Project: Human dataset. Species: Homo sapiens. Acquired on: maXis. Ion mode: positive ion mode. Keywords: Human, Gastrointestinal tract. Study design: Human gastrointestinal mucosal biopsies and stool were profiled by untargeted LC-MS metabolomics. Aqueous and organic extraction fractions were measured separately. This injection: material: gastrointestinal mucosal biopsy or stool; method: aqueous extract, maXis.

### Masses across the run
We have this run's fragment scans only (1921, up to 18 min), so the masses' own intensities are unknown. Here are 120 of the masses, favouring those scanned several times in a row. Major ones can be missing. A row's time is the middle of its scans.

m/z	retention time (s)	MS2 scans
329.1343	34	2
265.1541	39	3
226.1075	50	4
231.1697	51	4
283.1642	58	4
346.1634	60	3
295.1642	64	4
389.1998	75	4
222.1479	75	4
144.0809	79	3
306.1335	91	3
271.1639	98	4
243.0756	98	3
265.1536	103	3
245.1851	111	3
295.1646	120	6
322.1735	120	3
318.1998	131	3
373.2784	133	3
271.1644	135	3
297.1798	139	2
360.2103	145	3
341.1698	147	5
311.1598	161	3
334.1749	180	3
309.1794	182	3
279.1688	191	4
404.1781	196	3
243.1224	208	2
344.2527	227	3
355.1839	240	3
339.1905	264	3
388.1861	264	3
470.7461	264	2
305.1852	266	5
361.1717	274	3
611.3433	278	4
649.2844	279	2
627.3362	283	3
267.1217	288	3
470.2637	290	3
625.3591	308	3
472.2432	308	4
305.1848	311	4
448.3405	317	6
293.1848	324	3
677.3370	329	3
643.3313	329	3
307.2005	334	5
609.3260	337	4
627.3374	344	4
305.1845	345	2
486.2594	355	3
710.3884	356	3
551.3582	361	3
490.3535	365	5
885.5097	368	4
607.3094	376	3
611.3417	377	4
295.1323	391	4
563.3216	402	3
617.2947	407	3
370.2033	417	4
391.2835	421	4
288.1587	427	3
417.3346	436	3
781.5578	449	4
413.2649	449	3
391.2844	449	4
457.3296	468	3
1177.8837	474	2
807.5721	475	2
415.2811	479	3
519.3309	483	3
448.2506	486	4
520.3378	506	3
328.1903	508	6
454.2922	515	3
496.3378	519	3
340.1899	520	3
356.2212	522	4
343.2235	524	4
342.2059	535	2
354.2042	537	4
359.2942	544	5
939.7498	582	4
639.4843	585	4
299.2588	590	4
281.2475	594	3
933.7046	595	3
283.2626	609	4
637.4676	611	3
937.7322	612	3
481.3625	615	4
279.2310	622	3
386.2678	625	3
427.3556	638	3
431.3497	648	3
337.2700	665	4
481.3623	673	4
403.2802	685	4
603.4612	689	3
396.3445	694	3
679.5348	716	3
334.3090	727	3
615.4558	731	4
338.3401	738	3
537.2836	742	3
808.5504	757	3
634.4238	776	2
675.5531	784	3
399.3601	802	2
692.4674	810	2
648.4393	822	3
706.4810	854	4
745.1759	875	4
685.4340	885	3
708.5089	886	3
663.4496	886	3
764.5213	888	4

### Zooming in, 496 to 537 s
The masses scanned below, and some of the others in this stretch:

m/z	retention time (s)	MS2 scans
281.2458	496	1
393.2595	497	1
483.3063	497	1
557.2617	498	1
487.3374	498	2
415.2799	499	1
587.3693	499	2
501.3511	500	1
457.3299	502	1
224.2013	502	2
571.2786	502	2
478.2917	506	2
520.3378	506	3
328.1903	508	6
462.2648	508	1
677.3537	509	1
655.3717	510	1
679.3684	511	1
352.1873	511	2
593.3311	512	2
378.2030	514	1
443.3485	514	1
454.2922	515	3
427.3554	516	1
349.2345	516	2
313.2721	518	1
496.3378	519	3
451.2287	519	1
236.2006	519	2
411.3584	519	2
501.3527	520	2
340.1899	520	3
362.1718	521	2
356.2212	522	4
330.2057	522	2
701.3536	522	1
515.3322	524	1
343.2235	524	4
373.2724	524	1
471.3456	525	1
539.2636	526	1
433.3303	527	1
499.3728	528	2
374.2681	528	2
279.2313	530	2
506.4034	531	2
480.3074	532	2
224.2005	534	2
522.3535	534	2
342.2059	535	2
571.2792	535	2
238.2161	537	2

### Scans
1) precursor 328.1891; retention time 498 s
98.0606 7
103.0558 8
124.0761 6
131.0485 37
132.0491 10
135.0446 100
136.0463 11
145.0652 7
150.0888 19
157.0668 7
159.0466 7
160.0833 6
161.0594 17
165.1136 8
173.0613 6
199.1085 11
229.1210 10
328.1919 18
The ion is C20H26NO3+. A better scan would help confirm this.
Peak formulas, by exact mass: 328.1919 C20H26NO3+ precursor; 229.1210 C15H17O2+ loss of C5H9NO; 161.0594 C10H9O2+; 145.0652 C10H9O+; 135.0446 C8H7O2+; 131.0485 C9H7O+; 124.0761 C7H10NO+; 98.0606 C5H8NO+

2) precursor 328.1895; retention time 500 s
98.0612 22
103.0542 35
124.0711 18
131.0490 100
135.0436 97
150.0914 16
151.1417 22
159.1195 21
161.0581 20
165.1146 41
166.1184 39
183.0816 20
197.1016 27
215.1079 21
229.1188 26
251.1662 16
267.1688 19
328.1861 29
The ion is C20H26NO3+.

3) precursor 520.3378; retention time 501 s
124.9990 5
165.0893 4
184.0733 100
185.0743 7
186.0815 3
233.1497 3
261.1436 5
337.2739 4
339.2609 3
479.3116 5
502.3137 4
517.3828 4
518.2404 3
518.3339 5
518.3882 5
A weak lead: LPC 18:2, C26H50NO7P, [M+H]+.
Peak formulas, by exact mass: 479.3116 C24H48O7P+ loss of C2H3N; 337.2739 C21H37O3+; 184.0733 C5H15NO4P+; 124.9990 C2H6O4P+

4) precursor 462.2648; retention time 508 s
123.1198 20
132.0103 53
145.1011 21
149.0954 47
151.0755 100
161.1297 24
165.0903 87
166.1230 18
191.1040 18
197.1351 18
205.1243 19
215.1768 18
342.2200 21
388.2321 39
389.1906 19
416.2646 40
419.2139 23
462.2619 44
By mass alone: 166.1230 C10H16NO+, 145.1011 C11H13+.

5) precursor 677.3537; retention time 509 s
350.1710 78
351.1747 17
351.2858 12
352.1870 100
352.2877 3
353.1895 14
[2M+Na]+ of C20H25NO3; best candidate, uncertain: Retrofractamide A, CC(C)CNC(=O)C=CC=CCCC=Cc1ccc2c(c1)OCO2. Class: Benzodioxoles. This ion alone may not settle the call.
Peak formulas, by exact mass: 352.1870 C20H27NNaO3+; 350.1710 C20H25NNaO3+

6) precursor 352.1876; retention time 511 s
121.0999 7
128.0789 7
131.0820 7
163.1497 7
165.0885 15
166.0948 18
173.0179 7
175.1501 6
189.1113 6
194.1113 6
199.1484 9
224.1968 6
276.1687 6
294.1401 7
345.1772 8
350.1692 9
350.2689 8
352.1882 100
Tentative composition C20H27NNaO3+. This ion alone may not settle the call.

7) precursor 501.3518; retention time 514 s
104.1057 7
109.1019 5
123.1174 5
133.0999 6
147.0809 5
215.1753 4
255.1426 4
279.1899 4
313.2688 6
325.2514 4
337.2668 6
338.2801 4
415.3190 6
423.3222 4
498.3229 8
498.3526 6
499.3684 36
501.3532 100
By mass alone: 123.1174 C9H15+, 109.1019 C8H13+.

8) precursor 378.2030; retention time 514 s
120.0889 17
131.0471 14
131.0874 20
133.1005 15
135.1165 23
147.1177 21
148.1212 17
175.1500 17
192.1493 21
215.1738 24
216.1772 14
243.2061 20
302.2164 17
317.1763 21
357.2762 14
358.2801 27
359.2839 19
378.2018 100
The ion is C22H29NNaO3+. This ion alone may not settle the call.

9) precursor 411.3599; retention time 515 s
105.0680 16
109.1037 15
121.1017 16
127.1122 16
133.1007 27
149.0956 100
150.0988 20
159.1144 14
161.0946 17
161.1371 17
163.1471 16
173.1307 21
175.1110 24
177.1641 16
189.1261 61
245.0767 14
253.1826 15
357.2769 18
Tentative composition C29H47O+. Some main peaks are unassigned, so the spectrum may be mixed.

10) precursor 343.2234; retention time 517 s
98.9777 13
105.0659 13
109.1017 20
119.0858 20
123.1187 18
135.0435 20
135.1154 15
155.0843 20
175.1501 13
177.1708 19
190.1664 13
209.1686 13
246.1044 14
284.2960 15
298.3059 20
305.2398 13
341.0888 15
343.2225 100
Tentative composition C20H32NaO3+. A better scan would help confirm this. Some main peaks are unassigned, so the spectrum may be mixed.

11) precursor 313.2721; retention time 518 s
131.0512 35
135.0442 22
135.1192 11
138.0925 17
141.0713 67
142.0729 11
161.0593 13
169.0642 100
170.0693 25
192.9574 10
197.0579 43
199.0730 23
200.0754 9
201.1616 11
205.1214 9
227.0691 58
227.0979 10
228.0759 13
Tentative composition C19H37O3+. Possibly formed in the source. Some main peaks are unassigned, so the spectrum may be mixed.

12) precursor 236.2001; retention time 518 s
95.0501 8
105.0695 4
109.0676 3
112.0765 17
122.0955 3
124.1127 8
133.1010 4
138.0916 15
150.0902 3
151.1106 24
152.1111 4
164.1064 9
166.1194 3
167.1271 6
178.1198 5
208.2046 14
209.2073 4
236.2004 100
The ion is C15H26NO+. A better scan would help confirm this.

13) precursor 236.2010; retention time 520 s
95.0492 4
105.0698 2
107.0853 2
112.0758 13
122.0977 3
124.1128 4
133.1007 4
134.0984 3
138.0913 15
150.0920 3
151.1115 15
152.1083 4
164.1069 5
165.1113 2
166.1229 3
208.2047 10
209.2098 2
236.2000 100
Likely the lipid FA 10:2 amide of piperidine (C15H25NO, [M+H]+).
Peak formulas, by exact mass: 236.2000 C15H26NO+ precursor; 208.2047 C14H26N+ loss of CO; 166.1229 C10H16NO+ loss of C5H10; 164.1069 C10H14NO+ loss of C5H12; 151.1115 C10H15O+ loss of C5H11N; 150.0920 C9H12NO+ loss of C6H14; 138.0913 C8H12NO+ loss of C7H14; 133.1007 C10H13+; 124.1128 C8H14N+; 112.0758 C6H10NO+; 107.0853 C8H11+; 105.0698 C8H9+; 95.0492 C6H7O+

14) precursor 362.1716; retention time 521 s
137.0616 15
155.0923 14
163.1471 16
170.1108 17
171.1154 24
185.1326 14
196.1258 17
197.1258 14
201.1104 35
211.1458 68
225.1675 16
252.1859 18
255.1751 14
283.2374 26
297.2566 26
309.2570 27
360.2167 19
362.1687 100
By mass alone: 155.0923 C6H11N4O+.

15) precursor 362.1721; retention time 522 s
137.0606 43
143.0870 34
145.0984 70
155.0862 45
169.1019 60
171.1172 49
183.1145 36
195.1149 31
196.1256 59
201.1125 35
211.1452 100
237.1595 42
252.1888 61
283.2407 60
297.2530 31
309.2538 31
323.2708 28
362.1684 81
By mass alone: 171.1172 C13H15+, 169.1019 C13H13+, 155.0862 C12H11+.

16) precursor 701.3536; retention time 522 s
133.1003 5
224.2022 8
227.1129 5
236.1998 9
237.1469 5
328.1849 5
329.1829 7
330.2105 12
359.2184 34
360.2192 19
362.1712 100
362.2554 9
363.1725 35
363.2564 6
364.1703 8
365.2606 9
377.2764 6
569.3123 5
Ion C42H50N2NaO6+, likely [2M+Na]+ of C21H25NO3; structure open. Class: Benzodioxoles. This ion alone may not settle the call.
Peak formulas, by exact mass: 569.3123 C37H42N2NaO2+; 377.2764 C20H38N2NaO3+; 365.2606 C24H33N2O+; 364.1703 C26H22NO+; 362.2554 C18H36NO6+; 362.1712 C21H25NNaO3+; 329.1829 C17H26N2NaO3+; 237.1469 C12H22NaO3+; 133.1003 C10H13+

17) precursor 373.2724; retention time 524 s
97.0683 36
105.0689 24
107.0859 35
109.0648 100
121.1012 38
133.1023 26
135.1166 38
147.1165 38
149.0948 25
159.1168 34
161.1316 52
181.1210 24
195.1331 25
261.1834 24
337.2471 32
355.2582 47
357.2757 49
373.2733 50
The ion is C24H37O3+.

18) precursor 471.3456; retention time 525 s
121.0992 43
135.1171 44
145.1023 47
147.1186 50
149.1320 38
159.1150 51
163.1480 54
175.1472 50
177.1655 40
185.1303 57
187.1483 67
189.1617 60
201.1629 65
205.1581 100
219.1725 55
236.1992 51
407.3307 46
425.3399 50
The ion is C30H47O4+.

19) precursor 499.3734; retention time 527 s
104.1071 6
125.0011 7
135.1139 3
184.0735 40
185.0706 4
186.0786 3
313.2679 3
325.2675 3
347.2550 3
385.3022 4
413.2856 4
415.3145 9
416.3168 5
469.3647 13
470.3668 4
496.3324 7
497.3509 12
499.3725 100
Neutral losses: CH2O to 469.3647. By mass alone: 104.1071 C5H14NO+. Commonly read as 104.1071 (choline), though other structures fit.

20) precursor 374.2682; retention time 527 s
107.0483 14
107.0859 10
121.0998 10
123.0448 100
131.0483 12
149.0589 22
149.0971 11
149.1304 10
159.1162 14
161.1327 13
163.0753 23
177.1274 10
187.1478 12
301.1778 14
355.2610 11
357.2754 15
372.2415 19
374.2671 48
Tentative composition C23H36NO3+.
Peak formulas, by exact mass: 374.2671 C23H36NO3+ precursor; 187.1478 C14H19+; 177.1274 C12H17O+; 163.0753 C10H11O2+; 161.1327 C12H17+; 159.1162 C12H15+; 149.0589 C9H9O2+; 131.0483 C9H7O+; 123.0448 C7H7O2+; 107.0859 C8H11+; 107.0483 C7H7O+

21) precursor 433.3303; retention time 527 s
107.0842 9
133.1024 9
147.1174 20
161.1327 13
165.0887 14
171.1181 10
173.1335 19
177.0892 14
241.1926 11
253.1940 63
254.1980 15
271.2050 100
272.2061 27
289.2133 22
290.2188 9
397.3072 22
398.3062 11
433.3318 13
The ion is C27H45O4+. A better scan would help confirm this.

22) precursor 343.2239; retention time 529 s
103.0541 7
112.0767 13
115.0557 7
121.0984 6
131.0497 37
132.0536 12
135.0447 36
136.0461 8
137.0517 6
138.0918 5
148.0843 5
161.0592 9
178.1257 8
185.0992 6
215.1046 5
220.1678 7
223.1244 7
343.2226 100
By mass alone: 138.0918 C8H12NO+, 103.0541 C8H7+.

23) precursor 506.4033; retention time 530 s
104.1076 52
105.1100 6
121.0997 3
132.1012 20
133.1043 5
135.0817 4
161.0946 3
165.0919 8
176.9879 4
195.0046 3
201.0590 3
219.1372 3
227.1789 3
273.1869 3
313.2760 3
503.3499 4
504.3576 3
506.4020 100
By mass alone: 165.0919 C10H13O2+, 104.1076 C5H14NO+. Commonly read as 104.1076 (choline), though other structures fit.

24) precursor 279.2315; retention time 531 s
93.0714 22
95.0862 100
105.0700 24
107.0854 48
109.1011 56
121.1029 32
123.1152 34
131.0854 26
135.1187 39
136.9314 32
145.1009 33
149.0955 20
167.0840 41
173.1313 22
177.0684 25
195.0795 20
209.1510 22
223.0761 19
The ion is C18H31O2+. A better scan would help confirm this. Some main peaks are unassigned, so the spectrum may be mixed.

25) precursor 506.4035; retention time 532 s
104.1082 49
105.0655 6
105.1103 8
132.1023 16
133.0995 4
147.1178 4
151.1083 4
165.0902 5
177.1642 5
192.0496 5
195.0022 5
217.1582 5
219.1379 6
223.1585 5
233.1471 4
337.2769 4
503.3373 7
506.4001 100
By mass alone: 132.1023 C6H14NO2+, 105.0655 C3H9N2O2+.

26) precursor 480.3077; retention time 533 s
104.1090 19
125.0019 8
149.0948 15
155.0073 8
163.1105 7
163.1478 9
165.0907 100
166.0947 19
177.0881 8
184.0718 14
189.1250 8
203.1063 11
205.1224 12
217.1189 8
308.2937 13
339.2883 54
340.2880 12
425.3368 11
The ion is C23H47NO7P+. Class: Glycerophospholipids. A better scan would help confirm this.
Peak formulas, by exact mass: 339.2883 C21H39O3+; 308.2937 C20H38NO+; 205.1224 C13H17O2+; 203.1063 C13H15O2+; 165.0907 C10H13O2+; 163.1478 C12H19+

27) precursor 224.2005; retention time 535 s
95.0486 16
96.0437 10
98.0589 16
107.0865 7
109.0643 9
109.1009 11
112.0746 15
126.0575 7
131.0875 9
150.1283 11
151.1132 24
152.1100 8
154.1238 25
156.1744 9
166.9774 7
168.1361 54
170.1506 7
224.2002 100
The ion is C14H26NO+.

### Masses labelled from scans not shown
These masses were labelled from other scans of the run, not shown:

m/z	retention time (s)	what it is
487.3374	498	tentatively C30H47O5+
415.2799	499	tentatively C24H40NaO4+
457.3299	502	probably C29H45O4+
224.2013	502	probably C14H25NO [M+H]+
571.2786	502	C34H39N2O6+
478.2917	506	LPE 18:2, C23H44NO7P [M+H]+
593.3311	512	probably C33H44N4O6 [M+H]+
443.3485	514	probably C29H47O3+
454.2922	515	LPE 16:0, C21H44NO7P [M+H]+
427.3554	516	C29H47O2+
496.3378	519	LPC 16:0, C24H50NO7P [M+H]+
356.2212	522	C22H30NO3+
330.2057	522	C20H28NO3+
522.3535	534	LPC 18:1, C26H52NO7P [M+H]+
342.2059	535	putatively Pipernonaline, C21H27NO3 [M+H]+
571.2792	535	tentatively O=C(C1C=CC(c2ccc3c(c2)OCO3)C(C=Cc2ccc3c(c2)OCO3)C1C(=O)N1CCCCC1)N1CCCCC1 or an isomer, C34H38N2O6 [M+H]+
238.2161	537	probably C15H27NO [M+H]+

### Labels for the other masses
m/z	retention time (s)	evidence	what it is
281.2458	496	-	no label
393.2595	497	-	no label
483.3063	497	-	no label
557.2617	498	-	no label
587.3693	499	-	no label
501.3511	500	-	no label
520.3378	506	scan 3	tentatively LPC 18:2, C26H50NO7P [M+H]+
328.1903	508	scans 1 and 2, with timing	probably [M+H]+ of the molecule that gives 677.3537 (tentatively Retrofractamide A)
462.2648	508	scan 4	no label
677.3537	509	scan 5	tentatively Retrofractamide A, C20H25NO3 [2M+Na]+
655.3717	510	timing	probably [2M+H]+ of the molecule that gives 677.3537 (tentatively Retrofractamide A)
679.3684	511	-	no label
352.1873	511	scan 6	tentatively C20H27NNaO3+
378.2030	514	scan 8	probably C22H29NNaO3+
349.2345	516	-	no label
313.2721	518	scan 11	tentatively C19H37O3+ (the spectrum may be mixed)
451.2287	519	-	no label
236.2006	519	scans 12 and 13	likely FA 10:2 amide of piperidine, C15H25NO [M+H]+
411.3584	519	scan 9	tentatively C29H47O+ (the spectrum may be mixed)
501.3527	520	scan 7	no label
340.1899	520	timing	probably [M+H]+ of the molecule that gives 701.3536 (C21H25NO3)
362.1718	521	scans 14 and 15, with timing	probably [M+Na]+ of the molecule that gives 701.3536 (C21H25NO3)
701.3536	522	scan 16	probably C21H25NO3 [2M+Na]+
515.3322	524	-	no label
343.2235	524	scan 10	tentatively C20H32NaO3+ (the spectrum may be mixed)
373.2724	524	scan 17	probably C24H37O3+
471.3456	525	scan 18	probably C30H47O4+
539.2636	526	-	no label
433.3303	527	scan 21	probably C27H45O4+
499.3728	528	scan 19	no label
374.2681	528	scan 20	tentatively C23H36NO3+
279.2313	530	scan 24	probably C18H31O2+ (the spectrum may be mixed)
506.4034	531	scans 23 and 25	no label
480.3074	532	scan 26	probably C23H47NO7P+
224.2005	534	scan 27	probably C14H26NO+

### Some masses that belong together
- At 509 s, 3 masses probably come from one molecule, tentatively Retrofractamide A (C20H25NO3): 677.3537 [2M+Na]+, 328.1903 [M+H]+ and 655.3717 [2M+H]+.
- At 522 s, 3 masses probably come from one molecule, C21H25NO3: 701.3536 [2M+Na]+, 340.1899 [M+H]+ and 362.1718 [M+Na]+.